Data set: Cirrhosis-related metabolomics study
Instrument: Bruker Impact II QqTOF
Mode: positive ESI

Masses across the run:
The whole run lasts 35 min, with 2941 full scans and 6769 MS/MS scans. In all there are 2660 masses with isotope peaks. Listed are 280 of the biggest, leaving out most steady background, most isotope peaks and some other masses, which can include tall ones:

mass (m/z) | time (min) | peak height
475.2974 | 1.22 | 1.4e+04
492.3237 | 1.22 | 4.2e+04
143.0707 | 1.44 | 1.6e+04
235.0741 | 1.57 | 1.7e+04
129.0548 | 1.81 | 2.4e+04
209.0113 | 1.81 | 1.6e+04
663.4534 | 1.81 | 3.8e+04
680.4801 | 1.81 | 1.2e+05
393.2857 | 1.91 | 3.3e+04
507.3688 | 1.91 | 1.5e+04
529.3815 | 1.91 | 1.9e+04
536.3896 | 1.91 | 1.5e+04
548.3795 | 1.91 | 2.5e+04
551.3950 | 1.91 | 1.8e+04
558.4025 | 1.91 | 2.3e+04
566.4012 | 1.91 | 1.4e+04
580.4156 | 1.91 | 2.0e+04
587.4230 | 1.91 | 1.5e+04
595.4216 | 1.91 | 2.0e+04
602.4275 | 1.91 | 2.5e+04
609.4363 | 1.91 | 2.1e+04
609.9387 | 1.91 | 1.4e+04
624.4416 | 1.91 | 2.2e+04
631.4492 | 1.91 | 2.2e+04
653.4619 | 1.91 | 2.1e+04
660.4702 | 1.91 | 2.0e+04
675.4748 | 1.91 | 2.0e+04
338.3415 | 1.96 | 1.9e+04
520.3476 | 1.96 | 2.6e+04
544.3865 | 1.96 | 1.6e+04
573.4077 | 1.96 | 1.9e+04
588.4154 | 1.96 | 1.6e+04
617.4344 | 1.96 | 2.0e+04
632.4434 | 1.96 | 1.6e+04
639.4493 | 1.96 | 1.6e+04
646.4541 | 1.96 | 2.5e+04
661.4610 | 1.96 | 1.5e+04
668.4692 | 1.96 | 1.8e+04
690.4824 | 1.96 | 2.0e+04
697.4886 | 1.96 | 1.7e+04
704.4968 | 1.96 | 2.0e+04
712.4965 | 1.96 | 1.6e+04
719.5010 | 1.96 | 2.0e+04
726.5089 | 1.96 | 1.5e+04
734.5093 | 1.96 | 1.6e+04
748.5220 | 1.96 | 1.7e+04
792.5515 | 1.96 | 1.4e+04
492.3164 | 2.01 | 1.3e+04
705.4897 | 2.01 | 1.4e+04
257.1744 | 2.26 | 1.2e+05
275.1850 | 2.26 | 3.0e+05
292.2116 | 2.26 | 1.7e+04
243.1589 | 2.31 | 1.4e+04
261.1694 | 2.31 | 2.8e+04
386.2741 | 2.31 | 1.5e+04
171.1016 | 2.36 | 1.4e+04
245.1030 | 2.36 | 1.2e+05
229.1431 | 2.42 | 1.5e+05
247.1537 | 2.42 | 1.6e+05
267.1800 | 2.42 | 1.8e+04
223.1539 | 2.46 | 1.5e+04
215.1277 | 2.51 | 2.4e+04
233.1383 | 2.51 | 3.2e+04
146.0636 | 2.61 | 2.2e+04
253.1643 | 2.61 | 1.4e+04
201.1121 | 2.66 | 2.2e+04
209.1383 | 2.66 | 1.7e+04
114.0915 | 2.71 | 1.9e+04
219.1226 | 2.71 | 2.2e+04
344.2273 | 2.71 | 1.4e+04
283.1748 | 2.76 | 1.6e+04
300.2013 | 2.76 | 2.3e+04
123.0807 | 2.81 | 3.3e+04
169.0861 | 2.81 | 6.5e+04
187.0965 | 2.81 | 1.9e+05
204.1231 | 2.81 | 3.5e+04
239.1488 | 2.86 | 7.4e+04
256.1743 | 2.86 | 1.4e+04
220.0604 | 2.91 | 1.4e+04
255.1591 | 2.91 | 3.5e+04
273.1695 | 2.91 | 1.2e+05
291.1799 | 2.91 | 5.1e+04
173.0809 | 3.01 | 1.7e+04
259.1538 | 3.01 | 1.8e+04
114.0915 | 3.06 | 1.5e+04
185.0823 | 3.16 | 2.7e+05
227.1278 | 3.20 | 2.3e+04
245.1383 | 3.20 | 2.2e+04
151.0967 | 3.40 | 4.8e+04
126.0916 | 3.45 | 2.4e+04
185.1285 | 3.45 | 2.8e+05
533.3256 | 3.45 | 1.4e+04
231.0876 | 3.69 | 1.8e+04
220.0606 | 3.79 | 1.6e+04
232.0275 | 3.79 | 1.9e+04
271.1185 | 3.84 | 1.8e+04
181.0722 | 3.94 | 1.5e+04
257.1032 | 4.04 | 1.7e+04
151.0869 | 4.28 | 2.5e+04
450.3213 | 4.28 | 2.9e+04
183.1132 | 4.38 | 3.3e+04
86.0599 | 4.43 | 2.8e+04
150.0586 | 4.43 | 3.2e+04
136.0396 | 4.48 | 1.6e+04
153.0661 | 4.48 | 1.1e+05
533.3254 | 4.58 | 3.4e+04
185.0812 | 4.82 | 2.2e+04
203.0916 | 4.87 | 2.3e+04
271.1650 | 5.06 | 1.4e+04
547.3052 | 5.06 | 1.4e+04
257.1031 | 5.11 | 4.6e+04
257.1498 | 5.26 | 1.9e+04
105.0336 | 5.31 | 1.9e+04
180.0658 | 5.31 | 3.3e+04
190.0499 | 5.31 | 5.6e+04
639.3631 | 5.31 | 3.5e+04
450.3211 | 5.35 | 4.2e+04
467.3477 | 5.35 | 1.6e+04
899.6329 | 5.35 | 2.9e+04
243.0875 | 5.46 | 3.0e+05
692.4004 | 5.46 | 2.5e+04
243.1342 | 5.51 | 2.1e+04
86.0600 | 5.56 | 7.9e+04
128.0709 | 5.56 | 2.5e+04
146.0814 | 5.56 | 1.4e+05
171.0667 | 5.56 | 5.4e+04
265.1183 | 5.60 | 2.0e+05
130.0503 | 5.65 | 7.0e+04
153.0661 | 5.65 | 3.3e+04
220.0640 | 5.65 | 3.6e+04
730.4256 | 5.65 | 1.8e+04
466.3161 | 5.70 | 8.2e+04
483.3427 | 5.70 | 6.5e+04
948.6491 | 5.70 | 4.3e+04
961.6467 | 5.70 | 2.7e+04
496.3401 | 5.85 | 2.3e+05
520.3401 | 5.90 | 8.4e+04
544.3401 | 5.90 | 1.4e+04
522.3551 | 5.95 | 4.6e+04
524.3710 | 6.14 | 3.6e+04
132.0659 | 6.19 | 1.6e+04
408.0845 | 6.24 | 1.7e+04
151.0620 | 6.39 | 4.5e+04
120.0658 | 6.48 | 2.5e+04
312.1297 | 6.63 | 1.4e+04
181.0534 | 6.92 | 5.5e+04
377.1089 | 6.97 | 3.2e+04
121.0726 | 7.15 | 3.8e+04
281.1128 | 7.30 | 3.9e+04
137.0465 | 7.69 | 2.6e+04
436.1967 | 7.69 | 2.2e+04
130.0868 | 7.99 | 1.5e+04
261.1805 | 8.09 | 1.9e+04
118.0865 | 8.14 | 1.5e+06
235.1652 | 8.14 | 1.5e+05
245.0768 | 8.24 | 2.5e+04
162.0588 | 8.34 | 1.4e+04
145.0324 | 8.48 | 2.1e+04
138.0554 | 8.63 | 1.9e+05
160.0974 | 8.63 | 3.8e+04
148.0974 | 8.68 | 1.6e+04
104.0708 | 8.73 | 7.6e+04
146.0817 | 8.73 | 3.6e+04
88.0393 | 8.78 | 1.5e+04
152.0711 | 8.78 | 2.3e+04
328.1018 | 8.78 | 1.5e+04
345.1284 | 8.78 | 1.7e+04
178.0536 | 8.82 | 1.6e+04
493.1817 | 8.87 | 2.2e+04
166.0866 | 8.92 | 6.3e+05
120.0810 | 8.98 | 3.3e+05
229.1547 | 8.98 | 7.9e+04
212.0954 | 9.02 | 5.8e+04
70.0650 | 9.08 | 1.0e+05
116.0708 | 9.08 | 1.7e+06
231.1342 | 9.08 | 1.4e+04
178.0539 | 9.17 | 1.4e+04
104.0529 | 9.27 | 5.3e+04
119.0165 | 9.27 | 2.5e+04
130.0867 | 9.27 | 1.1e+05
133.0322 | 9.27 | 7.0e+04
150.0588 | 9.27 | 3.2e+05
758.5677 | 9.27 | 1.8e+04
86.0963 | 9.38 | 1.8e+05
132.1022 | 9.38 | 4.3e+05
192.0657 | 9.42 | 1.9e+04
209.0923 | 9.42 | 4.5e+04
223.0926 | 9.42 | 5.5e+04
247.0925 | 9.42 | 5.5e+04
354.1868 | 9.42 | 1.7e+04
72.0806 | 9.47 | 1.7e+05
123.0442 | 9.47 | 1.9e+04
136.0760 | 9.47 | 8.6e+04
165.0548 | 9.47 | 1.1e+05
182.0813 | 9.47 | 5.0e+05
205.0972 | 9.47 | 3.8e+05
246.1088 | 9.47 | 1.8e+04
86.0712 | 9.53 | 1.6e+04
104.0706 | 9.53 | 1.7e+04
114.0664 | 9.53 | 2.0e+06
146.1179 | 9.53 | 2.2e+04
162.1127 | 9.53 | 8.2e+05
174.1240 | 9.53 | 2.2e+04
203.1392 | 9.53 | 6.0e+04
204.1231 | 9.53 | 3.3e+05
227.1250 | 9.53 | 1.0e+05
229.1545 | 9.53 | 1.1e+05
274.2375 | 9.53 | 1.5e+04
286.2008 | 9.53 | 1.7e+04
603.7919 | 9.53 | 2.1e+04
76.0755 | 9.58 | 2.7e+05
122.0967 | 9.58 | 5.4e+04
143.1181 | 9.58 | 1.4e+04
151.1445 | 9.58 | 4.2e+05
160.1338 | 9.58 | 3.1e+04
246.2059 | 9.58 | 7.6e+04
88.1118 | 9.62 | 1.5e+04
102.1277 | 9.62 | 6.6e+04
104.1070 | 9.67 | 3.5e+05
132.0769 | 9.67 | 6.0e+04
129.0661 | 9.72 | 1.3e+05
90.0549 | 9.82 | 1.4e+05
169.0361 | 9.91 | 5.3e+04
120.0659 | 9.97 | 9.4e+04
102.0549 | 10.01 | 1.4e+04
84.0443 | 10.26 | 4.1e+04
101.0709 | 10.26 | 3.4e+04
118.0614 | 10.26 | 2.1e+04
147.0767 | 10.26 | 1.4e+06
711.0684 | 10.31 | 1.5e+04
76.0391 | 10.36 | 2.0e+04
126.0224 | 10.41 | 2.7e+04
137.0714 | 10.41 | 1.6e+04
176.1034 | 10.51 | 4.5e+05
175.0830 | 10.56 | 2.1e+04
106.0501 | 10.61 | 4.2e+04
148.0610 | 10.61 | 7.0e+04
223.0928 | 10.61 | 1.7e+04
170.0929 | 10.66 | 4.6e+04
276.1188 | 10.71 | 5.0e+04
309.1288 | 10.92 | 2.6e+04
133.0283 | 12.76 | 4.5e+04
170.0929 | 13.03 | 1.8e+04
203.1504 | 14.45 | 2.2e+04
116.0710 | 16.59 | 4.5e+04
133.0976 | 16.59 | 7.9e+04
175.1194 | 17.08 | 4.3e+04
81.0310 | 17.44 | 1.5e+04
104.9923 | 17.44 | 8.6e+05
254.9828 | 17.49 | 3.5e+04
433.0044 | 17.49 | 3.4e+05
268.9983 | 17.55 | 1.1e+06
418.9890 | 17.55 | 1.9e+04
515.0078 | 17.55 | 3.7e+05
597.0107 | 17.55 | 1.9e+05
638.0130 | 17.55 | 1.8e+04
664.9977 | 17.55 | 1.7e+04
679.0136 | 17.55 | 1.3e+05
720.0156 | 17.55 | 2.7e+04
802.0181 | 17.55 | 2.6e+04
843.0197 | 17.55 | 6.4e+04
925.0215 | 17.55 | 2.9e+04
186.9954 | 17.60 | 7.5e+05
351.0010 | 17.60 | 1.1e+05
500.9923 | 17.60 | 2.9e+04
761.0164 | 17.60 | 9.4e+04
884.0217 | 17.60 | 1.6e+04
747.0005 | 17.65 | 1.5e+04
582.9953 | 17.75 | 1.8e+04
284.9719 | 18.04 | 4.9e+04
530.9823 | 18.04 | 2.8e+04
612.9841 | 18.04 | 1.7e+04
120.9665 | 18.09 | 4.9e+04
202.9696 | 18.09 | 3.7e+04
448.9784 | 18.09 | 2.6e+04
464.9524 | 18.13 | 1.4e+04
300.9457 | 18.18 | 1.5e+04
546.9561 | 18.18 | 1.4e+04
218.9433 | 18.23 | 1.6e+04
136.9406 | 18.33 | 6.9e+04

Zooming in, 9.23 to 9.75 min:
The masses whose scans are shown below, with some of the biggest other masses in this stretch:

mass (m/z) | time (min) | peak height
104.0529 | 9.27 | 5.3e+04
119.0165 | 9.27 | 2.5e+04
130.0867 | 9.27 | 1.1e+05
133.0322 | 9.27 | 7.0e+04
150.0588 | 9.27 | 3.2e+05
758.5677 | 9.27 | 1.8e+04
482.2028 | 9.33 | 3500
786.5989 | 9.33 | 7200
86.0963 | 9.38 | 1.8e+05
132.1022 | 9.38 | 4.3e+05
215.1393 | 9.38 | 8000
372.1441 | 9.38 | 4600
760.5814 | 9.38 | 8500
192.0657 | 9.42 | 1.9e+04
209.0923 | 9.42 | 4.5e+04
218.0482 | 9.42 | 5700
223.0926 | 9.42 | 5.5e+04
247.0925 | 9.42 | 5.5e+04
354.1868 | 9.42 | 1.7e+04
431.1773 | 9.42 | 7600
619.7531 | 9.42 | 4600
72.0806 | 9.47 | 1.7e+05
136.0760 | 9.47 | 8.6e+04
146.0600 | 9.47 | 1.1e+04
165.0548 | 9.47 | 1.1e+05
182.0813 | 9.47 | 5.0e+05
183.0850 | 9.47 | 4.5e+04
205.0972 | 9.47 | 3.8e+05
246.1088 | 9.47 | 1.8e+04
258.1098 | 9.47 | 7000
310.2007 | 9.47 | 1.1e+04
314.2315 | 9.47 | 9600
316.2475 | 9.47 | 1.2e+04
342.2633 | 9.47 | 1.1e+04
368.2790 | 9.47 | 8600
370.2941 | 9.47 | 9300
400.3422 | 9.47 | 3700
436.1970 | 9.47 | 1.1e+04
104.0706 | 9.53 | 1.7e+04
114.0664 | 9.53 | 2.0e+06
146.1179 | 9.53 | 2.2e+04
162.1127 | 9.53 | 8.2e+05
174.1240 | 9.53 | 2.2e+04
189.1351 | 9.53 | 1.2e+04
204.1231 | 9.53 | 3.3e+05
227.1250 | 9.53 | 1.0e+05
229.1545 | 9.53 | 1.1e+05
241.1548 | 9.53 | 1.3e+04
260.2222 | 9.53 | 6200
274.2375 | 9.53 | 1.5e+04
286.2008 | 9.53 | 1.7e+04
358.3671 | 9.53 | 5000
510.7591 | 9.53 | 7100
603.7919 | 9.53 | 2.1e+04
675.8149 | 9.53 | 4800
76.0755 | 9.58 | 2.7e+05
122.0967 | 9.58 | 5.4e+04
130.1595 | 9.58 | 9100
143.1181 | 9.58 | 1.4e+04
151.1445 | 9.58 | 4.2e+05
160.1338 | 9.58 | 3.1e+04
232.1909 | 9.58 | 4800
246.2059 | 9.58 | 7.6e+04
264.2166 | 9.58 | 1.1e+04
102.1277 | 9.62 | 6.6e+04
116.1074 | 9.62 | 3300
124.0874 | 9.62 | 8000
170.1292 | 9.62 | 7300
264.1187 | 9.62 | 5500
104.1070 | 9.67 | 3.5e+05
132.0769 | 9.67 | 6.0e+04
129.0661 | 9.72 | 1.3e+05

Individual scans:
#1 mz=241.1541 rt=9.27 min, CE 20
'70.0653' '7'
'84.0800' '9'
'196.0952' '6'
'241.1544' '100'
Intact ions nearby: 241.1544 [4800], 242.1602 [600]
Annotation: Ion formula probably C12H21N2O3+.
Assigned peaks:
- 241.1544 C12H21N2O3+ (precursor)
- 196.0952 C10H14NO3+ (loss of C2H7N)
- 84.0800 C5H10N+
- 70.0653 C4H8N+

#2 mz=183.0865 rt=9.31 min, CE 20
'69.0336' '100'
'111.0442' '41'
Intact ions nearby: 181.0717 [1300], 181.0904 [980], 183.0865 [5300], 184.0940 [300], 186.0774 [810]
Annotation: [M+H]+ of C6H14O6; a weak lead is Mannitol, OCC(O)C(O)C(O)C(O)CO or something close to it. A better scan would help confirm this.
Assigned peaks:
- 111.0442 C6H7O2+
- 69.0336 C4H5O+

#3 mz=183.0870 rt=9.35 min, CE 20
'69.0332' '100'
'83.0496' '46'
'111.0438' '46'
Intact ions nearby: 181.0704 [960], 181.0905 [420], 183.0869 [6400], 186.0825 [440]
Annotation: [M+H]+ of C6H14O6; a weak lead is Mannitol, OCC(O)C(O)C(O)C(O)CO or something close to it.
Assigned peaks:
- 111.0438 C6H7O2+
- 83.0496 C5H7O+
- 69.0332 C4H5O+

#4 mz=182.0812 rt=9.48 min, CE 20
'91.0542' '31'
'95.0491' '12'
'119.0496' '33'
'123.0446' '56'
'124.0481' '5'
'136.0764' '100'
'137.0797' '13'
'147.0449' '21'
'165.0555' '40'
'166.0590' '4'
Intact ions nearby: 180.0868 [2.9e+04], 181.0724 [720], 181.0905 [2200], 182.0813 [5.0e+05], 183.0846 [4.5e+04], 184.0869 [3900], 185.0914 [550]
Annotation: Level 2: Tyrosine | C9H11NO3 | [M+H]+ | NC(Cc1ccc(O)cc1)C(=O)O. Compound class: Organic acids and derivatives > Carboxylic acids and derivatives.
Assigned peaks:
- 165.0555 C9H9O3+ (loss of NH3)
- 147.0449 C9H7O2+ (loss of H2O + NH3)
- 136.0764 C8H10NO+ (loss of CH2O2)
- 123.0446 C7H7O2+ (loss of C2H5NO)
- 119.0496 C8H7O+ (loss of CH5NO2)
- 95.0491 C6H7O+ (loss of C3H5NO2)
- 91.0542 C7H7+ (loss of C2H5NO3)

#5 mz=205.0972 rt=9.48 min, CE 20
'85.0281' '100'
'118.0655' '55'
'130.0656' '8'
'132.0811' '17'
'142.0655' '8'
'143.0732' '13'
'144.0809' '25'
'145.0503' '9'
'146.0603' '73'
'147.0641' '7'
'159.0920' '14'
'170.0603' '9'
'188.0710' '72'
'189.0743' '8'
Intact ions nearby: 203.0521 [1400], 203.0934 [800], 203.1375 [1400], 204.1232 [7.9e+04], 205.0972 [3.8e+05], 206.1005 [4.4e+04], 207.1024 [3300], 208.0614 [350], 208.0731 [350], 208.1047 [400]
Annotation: Ion formula C11H13N2O2+; adduct and structure open. Class: Indoles and derivatives.
Assigned peaks:
- 188.0710 C11H10NO2+ (loss of NH3)
- 170.0603 C11H8NO+ (loss of H2O + NH3)
- 159.0920 C10H11N2+ (loss of CH2O2)
- 146.0603 C9H8NO+ (loss of C2H5NO)
- 144.0809 C10H10N+ (loss of CH3NO2)
- 142.0655 C10H8N+ (loss of CH5NO2)
- 132.0811 C9H10N+ (loss of C2H3NO2)
- 130.0656 C9H8N+ (loss of C2H5NO2)
- 118.0655 C8H8N+ (loss of C3H5NO2)
- 85.0281 C4H5O2+
Possible structures for C11H12N2O2 [M+H]+ (probability):
- Tryptophan, NC(Cc1c[nH]c2ccccc12)C(=O)O (0.22)
- other (0.78)

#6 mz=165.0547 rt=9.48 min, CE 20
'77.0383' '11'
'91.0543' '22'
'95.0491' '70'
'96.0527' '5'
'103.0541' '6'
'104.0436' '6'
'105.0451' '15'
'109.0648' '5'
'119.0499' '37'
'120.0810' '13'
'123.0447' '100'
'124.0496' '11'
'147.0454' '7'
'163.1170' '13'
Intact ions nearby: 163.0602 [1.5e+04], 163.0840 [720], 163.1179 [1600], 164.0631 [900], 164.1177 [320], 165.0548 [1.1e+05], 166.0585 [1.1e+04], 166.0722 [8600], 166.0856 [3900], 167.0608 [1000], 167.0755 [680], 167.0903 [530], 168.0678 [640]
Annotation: Appears at about the same time as scan 4, and together they fit one molecule, C9H11NO3, as [M+H]+ there and [M+H-NH3]+ here. The ion is then C9H9O3+.
Assigned peaks:
- 147.0454 C9H7O2+ (loss of H2O)
- 123.0447 C7H7O2+ (loss of C2H2O)
- 119.0499 C8H7O+ (loss of CH2O2)
- 109.0648 C7H9O+ (loss of C2O2)
- 103.0541 C8H7+ (loss of CH2O3)
- 95.0491 C6H7O+ (loss of C3H2O2)
- 91.0543 C7H7+ (loss of C2H2O3)
- 77.0383 C6H5+ (loss of C3H4O3)

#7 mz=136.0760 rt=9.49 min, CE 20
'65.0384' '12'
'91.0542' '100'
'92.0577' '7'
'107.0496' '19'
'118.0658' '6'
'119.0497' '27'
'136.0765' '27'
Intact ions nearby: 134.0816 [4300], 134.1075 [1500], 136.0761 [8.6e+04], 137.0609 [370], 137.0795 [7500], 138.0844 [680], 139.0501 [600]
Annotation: Comes out with scan 4, whose fragments include this mass, so it may be a piece formed before the scan. From this scan alone: Ion formula C8H10NO+; adduct and structure open. May be an in-source fragment.
Assigned peaks:
- 136.0765 C8H10NO+ (precursor)
- 119.0497 C8H7O+ (loss of NH3)
- 118.0658 C8H8N+ (loss of H2O)
- 107.0496 C7H7O+ (loss of CH3N)
- 91.0542 C7H7+ (loss of CH3NO)
- 65.0384 C5H5+ (loss of C3H5NO)

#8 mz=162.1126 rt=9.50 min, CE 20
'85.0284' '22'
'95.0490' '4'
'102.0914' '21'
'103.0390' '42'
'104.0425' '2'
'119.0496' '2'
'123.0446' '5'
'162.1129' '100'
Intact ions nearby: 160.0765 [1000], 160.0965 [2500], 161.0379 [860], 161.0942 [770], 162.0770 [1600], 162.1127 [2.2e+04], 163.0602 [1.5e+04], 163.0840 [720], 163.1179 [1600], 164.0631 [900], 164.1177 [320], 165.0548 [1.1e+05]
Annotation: Ion formula C7H16NO3+; adduct and structure open.
Assigned peaks:
- 162.1129 C7H16NO3+ (precursor)
- 103.0390 C4H7O3+ (loss of C3H9N)
- 102.0914 C5H12NO+ (loss of C2H4O2)
- 95.0490 C6H7O+
- 85.0284 C4H5O2+

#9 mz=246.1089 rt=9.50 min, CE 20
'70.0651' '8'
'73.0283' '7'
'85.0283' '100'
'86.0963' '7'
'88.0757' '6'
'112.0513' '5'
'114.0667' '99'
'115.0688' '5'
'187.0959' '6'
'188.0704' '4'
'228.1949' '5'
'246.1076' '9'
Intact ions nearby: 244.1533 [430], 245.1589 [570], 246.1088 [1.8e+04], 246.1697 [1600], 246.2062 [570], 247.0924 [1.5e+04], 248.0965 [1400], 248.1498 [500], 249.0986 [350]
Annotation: Ion C9H16N3O5+, likely [M+H]+ of C9H15N3O5; structure open.
Assigned peaks:
- 246.1076 C9H16N3O5+ (precursor)
- 114.0667 C4H8N3O+
- 112.0513 C4H6N3O+
- 88.0757 C4H10NO+
- 86.0963 C5H12N+
- 85.0283 C4H5O2+
- 73.0283 C3H5O2+
- 70.0651 C4H8N+
Possible structures (probability):
- CC(O)c1cn(C2OC(CO)C(O)C2O)nn1 as [M+H]+ (0.05)
- CC(O)c1ncn(C2OC(CO)C(O)C2O)n1 as [M+H]+ (0.04)
- Zebularine, O=c1ncccn1C1OC(CO)C(O)C1O as [M+NH4]+ (0.04)
- other (0.87)

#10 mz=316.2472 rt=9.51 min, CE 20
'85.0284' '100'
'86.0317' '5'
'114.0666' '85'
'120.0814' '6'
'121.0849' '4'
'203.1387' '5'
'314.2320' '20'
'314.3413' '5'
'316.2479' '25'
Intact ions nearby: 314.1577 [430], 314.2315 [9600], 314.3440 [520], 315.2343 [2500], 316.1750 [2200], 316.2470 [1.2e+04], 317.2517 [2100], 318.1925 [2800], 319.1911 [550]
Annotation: Level 3: CAR 10:0 | C17H33NO4 | [M+H]+.
Assigned peaks:
- 316.2479 C17H34NO4+ (precursor)
- 121.0849 C5H13O3+
- 120.0814 C8H10N+
- 85.0284 C4H5O2+

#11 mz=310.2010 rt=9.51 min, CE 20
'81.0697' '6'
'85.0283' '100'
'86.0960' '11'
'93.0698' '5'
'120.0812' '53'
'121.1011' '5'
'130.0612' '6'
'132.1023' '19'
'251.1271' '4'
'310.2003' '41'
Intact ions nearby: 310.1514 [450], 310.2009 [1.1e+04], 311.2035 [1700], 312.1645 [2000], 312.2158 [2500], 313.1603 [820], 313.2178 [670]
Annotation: [M+H]+ of CAR 10:3, C17H27NO4 (rule-based lipid annotation). Double-bond position and branching are not determined.
Assigned peaks:
- 310.2003 C17H28NO4+ (precursor)
- 251.1271 C14H19O4+ (loss of C3H9N)
- 132.1023 C6H14NO2+
- 121.1011 C9H13+
- 120.0812 C8H10N+
- 93.0698 C7H9+
- 86.0960 C5H12N+
- 85.0283 C4H5O2+
- 81.0697 C6H9+

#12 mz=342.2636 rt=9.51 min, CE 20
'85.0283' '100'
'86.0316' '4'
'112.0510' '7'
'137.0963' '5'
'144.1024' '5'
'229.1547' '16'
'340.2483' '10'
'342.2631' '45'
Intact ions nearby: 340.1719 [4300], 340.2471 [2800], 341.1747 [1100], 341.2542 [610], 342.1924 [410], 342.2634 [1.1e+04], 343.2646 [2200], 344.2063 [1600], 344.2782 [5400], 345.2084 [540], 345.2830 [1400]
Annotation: Lipid: CAR 12:1 (C19H35NO4, [M+H]+). The chain is known only by its carbons and double bonds.
Assigned peaks:
- 342.2631 C19H36NO4+ (precursor)
- 144.1024 C7H14NO2+
- 137.0963 C9H13O+
- 85.0283 C4H5O2+

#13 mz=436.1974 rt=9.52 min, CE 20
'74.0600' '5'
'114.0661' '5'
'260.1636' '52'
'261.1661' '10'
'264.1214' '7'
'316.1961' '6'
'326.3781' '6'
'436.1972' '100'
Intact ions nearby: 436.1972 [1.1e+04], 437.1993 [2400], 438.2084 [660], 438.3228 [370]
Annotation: Neutral losses: C6H8O6 to 260.1636. Small ions: 74.0600 C3H8NO+. No confident formula. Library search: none.

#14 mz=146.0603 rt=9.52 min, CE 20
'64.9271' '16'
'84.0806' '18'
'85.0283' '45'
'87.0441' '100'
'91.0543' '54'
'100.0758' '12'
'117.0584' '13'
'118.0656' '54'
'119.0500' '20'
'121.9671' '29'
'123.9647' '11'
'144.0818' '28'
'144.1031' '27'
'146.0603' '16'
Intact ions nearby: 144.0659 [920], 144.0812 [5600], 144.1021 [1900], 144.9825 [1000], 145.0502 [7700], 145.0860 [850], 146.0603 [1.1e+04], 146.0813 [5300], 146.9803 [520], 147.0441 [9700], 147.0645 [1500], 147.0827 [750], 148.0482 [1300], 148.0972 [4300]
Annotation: Comes out with scan 5, whose fragments include this mass, so it may be a piece formed before the scan. Going by this scan only: Ion formula probably C9H8NO+. Much of the strong signal is not assigned to this ion.

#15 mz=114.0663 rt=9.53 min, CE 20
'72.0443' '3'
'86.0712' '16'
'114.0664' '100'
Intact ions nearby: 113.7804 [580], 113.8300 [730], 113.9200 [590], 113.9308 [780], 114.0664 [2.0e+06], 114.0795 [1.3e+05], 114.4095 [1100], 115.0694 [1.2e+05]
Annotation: Ion formula C4H8N3O+; adduct and structure open. May be an in-source fragment.
Assigned peaks:
- 114.0664 C4H8N3O+ (precursor)
- 86.0712 C3H8N3+ (loss of CO)
- 72.0443 C3H6NO+ (loss of CH2N2)

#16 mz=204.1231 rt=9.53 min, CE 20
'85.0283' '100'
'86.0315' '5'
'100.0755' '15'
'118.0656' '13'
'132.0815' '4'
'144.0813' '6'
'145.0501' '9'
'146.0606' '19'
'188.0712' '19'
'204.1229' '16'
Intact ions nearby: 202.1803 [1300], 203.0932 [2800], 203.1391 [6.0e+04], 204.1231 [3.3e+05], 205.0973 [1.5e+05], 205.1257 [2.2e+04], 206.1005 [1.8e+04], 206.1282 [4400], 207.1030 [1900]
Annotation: Ion formula C9H18NO4+; adduct and structure open.
Assigned peaks:
- 204.1229 C9H18NO4+ (precursor)
- 145.0501 C6H9O4+ (loss of C3H9N)
- 132.0815 C9H10N+
- 118.0656 C8H8N+
- 100.0755 C5H10NO+
- 85.0283 C4H5O2+

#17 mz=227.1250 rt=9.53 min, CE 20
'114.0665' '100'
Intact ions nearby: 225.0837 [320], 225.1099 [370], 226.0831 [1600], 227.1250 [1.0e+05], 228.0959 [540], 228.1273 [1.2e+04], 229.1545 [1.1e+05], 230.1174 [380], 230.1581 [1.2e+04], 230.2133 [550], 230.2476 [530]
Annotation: Ion formula C8H15N6O2+; adduct and structure open.
Assigned peaks:
- 114.0665 C4H8N3O+

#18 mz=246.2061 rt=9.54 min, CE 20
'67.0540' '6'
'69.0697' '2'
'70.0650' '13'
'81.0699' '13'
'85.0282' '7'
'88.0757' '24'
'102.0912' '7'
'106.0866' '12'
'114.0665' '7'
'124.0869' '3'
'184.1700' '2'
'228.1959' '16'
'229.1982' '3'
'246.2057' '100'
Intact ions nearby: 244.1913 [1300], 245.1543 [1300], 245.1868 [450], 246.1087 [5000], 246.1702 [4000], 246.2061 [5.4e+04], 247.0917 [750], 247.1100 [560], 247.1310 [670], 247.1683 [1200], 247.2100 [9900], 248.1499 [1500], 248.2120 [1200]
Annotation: Ion C13H28NO3+, likely [M+H]+ of C13H27NO3; structure open.
Assigned peaks:
- 246.2057 C13H28NO3+ (precursor)
- 228.1959 C13H26NO2+ (loss of H2O)
- 184.1700 C11H22NO+ (loss of C2H6O2)
- 106.0866 C4H12NO2+
- 102.0912 C5H12NO+
- 88.0757 C4H10NO+
- 85.0282 C4H5O2+
- 81.0699 C6H9+
- 70.0650 C4H8N+
- 69.0697 C5H9+
- 67.0540 C5H7+

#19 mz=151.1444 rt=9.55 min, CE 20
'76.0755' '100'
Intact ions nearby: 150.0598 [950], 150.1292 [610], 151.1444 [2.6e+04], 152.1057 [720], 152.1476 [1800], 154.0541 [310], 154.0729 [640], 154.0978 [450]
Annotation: Ion formula C6H19N2O2+; adduct and structure open.
Assigned peaks:
- 76.0755 C3H10NO+ (loss of C3H9NO)

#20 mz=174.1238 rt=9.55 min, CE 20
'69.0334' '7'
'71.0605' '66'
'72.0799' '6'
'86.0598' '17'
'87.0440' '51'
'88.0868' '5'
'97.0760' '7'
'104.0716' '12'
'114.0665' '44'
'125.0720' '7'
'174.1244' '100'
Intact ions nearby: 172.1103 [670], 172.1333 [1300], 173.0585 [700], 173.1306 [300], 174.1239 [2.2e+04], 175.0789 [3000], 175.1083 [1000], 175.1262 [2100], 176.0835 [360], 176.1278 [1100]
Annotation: Ion C7H16N3O2+, likely [M+H]+ of C7H15N3O2; structure open. Class: Carboxylic acids and derivatives.
Assigned peaks:
- 174.1244 C7H16N3O2+ (precursor)
- 125.0720 C6H9N2O+
- 114.0665 C4H8N3O+ (loss of C3H8O)
- 104.0716 C4H10NO2+ (loss of C3H6N2)
- 97.0760 C5H9N2+ (loss of C2H7NO2)
- 88.0868 C3H10N3+ (loss of C4H6O2)
- 87.0440 C4H7O2+ (loss of C3H9N3)
- 86.0598 C4H8NO+ (loss of C3H8N2O)
- 72.0799 C4H10N+
- 71.0605 C3H7N2+
- 69.0334 C4H5O+

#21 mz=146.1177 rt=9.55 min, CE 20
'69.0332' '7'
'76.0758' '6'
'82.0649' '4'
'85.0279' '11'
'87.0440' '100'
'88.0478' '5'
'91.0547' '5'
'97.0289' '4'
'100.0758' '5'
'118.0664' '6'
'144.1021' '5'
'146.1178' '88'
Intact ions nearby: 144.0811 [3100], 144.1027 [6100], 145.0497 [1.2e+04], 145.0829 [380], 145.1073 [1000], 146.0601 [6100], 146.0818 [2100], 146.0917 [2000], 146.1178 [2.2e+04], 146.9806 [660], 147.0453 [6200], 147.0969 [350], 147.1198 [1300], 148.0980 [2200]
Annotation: [M]+ of C7H16NO2; best candidate, uncertain: Acetylcholine, CC(=O)OCC[N+](C)(C)C.
Assigned peaks:
- 146.1178 C7H16NO2+ (precursor)
- 100.0758 C5H10NO+ (loss of C2H6O)
- 87.0440 C4H7O2+ (loss of C3H9N)
- 82.0649 C5H8N+
- 76.0758 C3H10NO+ (loss of C4H6O)
- 69.0332 C4H5O+
Possible structures for C7H16NO2 [M]+ (probability):
- Acetylcholine, CC(=O)OCC[N+](C)(C)C (0.67)
- Deoxycarnitine, C[N+](C)(C)CCCC(=O)O (0.08)
- 2-formyloxypropyl(trimethyl)azanium, CC(C[N+](C)(C)C)OC=O (0.05)
- 3-formyloxypropyl(trimethyl)azanium, C[N+](C)(C)CCCOC=O (0.03)
- other (0.17)

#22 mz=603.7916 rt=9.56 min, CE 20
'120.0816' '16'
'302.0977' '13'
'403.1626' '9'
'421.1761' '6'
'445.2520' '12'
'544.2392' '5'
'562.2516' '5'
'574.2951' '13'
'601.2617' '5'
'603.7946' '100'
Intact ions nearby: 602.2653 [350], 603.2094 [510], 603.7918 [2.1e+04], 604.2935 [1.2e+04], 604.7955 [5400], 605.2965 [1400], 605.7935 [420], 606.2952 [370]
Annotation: Likely multiply charged ion. This ion alone may not settle the call.

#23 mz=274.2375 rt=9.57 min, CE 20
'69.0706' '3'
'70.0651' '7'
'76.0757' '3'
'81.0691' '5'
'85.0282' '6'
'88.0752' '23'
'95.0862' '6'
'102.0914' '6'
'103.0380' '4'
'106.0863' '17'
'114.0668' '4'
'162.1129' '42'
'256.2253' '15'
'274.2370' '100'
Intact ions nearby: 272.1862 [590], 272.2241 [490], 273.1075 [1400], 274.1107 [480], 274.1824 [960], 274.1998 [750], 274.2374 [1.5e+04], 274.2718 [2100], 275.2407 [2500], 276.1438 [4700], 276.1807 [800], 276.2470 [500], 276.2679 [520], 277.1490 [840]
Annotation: Ion formula C15H32NO3+; adduct and structure open.
Assigned peaks:
- 274.2370 C15H32NO3+ (precursor)
- 256.2253 C15H30NO2+ (loss of H2O)
- 162.1129 C7H16NO3+
- 106.0863 C4H12NO2+
- 103.0380 C4H7O3+
- 102.0914 C5H12NO+
- 95.0862 C7H11+
- 88.0752 C4H10NO+
- 85.0282 C4H5O2+
- 81.0691 C6H9+
- 76.0757 C3H10NO+
- 70.0651 C4H8N+
- 69.0706 C5H9+

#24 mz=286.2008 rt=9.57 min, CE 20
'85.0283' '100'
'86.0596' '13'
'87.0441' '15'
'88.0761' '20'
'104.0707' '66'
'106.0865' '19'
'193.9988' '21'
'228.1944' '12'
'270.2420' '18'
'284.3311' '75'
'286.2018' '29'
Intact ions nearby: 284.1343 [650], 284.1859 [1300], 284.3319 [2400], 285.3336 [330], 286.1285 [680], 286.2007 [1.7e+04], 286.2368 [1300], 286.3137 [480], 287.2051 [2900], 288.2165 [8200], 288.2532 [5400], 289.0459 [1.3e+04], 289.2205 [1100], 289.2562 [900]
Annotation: Ion formula probably C15H28NO4+. Class: Fatty Acyls.
Assigned peaks:
- 286.2018 C15H28NO4+ (precursor)
- 228.1944 C13H26NO2+ (loss of C2H2O2)
- 106.0865 C4H12NO2+
- 104.0707 C4H10NO2+
- 88.0761 C4H10NO+
- 87.0441 C4H7O2+
- 86.0596 C4H8NO+
- 85.0283 C4H5O2+

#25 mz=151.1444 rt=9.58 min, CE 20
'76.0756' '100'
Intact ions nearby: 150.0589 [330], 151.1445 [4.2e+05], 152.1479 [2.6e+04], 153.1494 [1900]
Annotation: Ion formula C6H19N2O2+; adduct and structure open.
Assigned peaks:
- 76.0756 C3H10NO+ (loss of C3H9NO)

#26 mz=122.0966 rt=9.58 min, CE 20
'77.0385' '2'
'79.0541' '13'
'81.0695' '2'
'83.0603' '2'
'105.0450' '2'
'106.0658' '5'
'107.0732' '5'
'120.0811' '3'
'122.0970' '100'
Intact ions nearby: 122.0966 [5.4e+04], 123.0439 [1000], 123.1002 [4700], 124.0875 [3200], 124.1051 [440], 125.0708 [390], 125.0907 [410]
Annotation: Ion C8H12N+, likely [M+H]+ of C8H11N; structure open.
Assigned peaks:
- 122.0970 C8H12N+ (precursor)
- 106.0658 C7H8N+ (loss of CH4)
- 81.0695 C6H9+ (loss of C2H3N)
- 79.0541 C6H7+ (loss of C2H5N)
- 77.0385 C6H5+ (loss of C2H7N)
Possible structures for C8H11N [M+H]+ (probability):
- 2,4,6-Trimethylpyridine, Cc1cc(C)nc(C)c1 (0.21)
- 3,5-Xylidine, Cc1cc(C)cc(N)c1 (0.04)
- 2,3-Xylidine, Cc1cccc(N)c1C (0.03)
- 2,4-Dimethylaniline, Cc1ccc(N)c(C)c1 (0.03)
- other (0.69)

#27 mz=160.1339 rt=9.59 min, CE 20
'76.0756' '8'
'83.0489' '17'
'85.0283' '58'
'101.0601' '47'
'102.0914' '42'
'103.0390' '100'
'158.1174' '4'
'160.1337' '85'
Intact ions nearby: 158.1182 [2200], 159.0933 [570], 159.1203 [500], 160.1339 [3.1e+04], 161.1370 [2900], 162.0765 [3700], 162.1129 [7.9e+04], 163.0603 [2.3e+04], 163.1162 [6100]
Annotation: Neutral losses: C3H9N to 101.0601. Small ions: 76.0756 C3H10NO+. No confident formula. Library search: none.

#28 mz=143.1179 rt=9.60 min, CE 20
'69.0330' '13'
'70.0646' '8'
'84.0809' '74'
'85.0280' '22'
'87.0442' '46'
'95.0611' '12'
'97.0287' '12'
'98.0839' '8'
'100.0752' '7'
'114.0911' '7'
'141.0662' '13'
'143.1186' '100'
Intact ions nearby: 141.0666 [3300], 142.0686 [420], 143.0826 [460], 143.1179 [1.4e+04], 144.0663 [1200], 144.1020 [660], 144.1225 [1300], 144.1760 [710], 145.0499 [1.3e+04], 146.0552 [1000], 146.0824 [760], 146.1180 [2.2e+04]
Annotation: Ion formula probably C7H15N2O+.
Assigned peaks:
- 143.1186 C7H15N2O+ (precursor)
- 114.0911 C6H12NO+ (loss of CH3N)
- 100.0752 C5H10NO+ (loss of C2H5N)
- 95.0611 C5H7N2+
- 84.0809 C5H10N+ (loss of C2H5NO)
- 70.0646 C4H8N+ (loss of C3H7NO)
- 69.0330 C4H5O+ (loss of C3H10N2)

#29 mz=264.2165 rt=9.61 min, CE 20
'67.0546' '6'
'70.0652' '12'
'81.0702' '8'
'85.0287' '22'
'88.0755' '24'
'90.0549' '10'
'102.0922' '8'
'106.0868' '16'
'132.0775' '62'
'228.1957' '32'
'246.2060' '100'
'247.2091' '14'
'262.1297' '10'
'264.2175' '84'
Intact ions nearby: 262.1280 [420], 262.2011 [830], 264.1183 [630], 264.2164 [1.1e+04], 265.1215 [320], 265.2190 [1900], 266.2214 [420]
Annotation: Ion formula probably C13H30NO4+.
Assigned peaks:
- 264.2175 C13H30NO4+ (precursor)
- 246.2060 C13H28NO3+ (loss of H2O)
- 228.1957 C13H26NO2+ (loss of 2 H2O)
- 106.0868 C4H12NO2+
- 102.0922 C5H12NO+
- 90.0549 C3H8NO2+
- 88.0755 C4H10NO+
- 85.0287 C4H5O2+
- 81.0702 C6H9+
- 70.0652 C4H8N+
- 67.0546 C5H7+

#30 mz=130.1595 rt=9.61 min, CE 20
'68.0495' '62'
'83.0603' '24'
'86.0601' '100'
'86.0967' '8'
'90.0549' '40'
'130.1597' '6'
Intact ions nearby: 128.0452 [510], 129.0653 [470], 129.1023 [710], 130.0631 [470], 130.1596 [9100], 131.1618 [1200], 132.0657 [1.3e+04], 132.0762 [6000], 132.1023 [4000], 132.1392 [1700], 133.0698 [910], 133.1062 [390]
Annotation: Ion formula probably C8H20N+. Much of the strong signal is not assigned to this ion.

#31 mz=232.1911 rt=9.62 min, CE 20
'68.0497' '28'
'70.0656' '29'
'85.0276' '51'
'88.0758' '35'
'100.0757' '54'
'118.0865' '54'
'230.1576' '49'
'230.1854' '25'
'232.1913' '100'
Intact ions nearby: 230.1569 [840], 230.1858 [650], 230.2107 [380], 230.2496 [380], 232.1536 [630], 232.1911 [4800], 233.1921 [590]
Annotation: Ion formula C12H26NO3+; adduct and structure open.
Assigned peaks:
- 118.0865 C5H12NO2+
- 100.0757 C5H10NO+
- 88.0758 C4H10NO+
- 85.0276 C4H5O2+
- 70.0656 C4H8N+
- 68.0497 C4H6N+

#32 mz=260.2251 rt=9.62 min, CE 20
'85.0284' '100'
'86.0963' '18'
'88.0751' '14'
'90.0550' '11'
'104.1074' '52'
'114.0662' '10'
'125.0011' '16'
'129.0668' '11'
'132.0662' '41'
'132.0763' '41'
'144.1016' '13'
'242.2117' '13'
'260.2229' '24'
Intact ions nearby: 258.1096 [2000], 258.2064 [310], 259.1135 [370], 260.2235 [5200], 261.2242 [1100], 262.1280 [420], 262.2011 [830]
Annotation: Small ions: 104.1074 C5H14NO+, 90.0550 C3H8NO2+. Possible markers: 104.1074 (choline). No confident formula. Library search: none.

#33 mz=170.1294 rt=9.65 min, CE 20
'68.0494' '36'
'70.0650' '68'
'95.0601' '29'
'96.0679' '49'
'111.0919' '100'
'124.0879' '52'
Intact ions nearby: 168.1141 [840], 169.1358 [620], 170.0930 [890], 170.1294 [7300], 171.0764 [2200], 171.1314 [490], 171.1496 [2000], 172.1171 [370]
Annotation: Ion C8H16N3O+, likely [M+H]+ of C8H15N3O; structure open.
Assigned peaks:
- 124.0879 C6H10N3+ (loss of C2H6O)
- 111.0919 C6H11N2+ (loss of C2H5NO)
- 95.0601 C5H7N2+ (loss of C3H9NO)
- 70.0650 C4H8N+
- 68.0494 C4H6N+

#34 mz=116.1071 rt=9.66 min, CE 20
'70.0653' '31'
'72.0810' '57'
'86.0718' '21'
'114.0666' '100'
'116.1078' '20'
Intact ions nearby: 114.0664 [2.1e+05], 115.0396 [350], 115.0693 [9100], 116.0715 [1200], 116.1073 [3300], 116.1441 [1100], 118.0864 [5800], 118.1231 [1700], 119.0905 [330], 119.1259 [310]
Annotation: Ion formula C6H14NO+; adduct and structure open.
Assigned peaks:
- 116.1078 C6H14NO+ (precursor)
- 72.0810 C4H10N+ (loss of C2H4O)
- 70.0653 C4H8N+ (loss of C2H6O)

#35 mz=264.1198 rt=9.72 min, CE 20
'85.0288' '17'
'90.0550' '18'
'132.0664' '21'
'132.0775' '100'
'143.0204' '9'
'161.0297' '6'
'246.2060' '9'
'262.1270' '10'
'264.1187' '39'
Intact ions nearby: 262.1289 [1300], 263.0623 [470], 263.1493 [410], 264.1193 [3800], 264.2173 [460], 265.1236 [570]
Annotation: Ion C9H18N3O6+, likely [M+H]+ of C9H17N3O6; structure open. Class: Carboxylic acids and derivatives. A better scan would help confirm this.
Assigned peaks:
- 264.1187 C9H18N3O6+ (precursor)
- 132.0775 C4H10N3O2+
- 132.0664 C5H10NO3+
- 90.0550 C3H8NO2+
- 85.0288 C4H5O2+
Possible structures for C9H17N3O6 [M+H]+ (probability):
- Creatine riboside, CN(CC(=O)O)C(N)=NC1OC(CO)C(O)C1O (0.37)
- CN(CC(=O)OC(C=O)C(O)C(O)CO)C(=N)N (0.04)
- other (0.59)

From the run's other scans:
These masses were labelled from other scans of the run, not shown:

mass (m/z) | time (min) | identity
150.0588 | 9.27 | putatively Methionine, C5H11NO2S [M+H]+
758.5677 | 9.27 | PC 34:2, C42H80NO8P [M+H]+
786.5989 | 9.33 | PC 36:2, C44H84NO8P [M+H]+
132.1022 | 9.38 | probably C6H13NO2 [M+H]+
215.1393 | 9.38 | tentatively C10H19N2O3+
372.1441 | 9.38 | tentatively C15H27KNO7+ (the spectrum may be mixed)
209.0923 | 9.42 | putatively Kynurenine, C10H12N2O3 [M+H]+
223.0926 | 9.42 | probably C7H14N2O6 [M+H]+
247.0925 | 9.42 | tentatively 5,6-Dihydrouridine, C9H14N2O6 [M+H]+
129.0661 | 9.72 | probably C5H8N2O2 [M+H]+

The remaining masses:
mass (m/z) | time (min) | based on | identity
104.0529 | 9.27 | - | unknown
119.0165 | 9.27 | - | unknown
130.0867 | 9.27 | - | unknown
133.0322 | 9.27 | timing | probably [M+H-NH3]+ of the molecule that gives 150.0588 (putatively Methionine)
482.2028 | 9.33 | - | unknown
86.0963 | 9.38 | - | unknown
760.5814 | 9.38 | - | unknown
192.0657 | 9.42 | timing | probably [M+H-NH3]+ of the molecule that gives 209.0923 (putatively Kynurenine)
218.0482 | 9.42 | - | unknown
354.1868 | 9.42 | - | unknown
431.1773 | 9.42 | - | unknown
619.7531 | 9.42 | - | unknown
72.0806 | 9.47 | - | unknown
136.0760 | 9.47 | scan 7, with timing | C8H10NO+, probably an in-source fragment of the molecule that gives 182.0813 (putatively Tyrosine)
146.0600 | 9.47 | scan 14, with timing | C9H8NO+, probably an in-source fragment of the molecule that gives 205.0972 (C11H13N2O2+)
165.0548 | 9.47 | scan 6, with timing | probably [M+H-NH3]+ of the molecule that gives 182.0813 (putatively Tyrosine)
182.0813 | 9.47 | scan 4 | putatively Tyrosine, C9H11NO3 [M+H]+
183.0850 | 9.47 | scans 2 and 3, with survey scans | probably an isotope peak of 182.0813, and not the ion that its scan alone suggests
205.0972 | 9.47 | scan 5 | C11H13N2O2+
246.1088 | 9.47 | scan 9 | probably C9H15N3O5 [M+H]+
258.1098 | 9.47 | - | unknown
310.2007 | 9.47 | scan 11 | CAR 10:3, C17H27NO4 [M+H]+
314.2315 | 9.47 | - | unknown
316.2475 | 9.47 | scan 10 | CAR 10:0, C17H33NO4 [M+H]+
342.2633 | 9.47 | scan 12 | CAR 12:1, C19H35NO4 [M+H]+
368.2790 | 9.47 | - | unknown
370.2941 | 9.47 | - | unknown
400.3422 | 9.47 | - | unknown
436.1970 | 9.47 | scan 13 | unknown
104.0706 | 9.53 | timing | probably an in-source fragment of the molecule that gives 174.1240 (C7H15N3O2)
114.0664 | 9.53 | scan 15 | C4H8N3O+
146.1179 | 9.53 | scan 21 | tentatively Acetylcholine, C7H16NO2 [M]+
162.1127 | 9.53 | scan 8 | C7H16NO3+
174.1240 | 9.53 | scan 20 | probably C7H15N3O2 [M+H]+
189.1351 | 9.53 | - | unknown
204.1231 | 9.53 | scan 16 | C9H18NO4+
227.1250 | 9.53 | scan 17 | C8H15N6O2+
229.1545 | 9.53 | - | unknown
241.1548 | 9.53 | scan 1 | tentatively C12H21N2O3+
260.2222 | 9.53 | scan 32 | unknown
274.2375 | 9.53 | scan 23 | C15H32NO3+
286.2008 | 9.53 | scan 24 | tentatively C15H28NO4+
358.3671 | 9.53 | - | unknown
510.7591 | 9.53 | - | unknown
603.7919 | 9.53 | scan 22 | probably a multiply charged ion
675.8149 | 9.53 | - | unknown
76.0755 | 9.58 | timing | probably an in-source fragment of the molecule that gives 151.1445 (C6H19N2O2+)
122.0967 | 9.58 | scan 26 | probably C8H11N [M+H]+
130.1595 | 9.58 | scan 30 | tentatively C8H20N+ (the spectrum may be mixed)
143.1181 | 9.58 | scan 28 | tentatively C7H15N2O+
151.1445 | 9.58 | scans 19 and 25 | C6H19N2O2+
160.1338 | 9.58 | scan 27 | unknown
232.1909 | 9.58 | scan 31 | C12H26NO3+
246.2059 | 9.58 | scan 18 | probably C13H27NO3 [M+H]+
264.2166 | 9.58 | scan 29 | tentatively C13H30NO4+
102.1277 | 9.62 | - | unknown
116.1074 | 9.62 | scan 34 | C6H14NO+
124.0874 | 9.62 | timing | probably an in-source fragment of the molecule that gives 170.1292 (C8H15N3O)
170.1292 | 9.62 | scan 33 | probably C8H15N3O [M+H]+
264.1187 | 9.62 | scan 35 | probably C9H17N3O6 [M+H]+
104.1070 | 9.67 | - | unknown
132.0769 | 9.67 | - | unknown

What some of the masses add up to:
- At 9.27 min, 2 masses probably come from one molecule, putatively Methionine (C5H11NO2S): 150.0588 [M+H]+ and 133.0322 [M+H-NH3]+.
- At 9.42 min, 2 masses probably come from one molecule, putatively Kynurenine (C10H12N2O3): 209.0923 [M+H]+ and 192.0657 [M+H-NH3]+.
- At 9.47 min, 3 masses probably come from one molecule, putatively Tyrosine (C9H11NO3): 182.0813 [M+H]+, 165.0548 [M+H-NH3]+ and 136.0760 fragment.
- At 9.53 min, 2 masses probably come from one molecule, C7H15N3O2: 174.1240 [M+H]+ and 104.0706 fragment.
- At 9.62 min, 2 masses probably come from one molecule, C8H15N3O: 170.1292 [M+H]+ and 124.0874 fragment.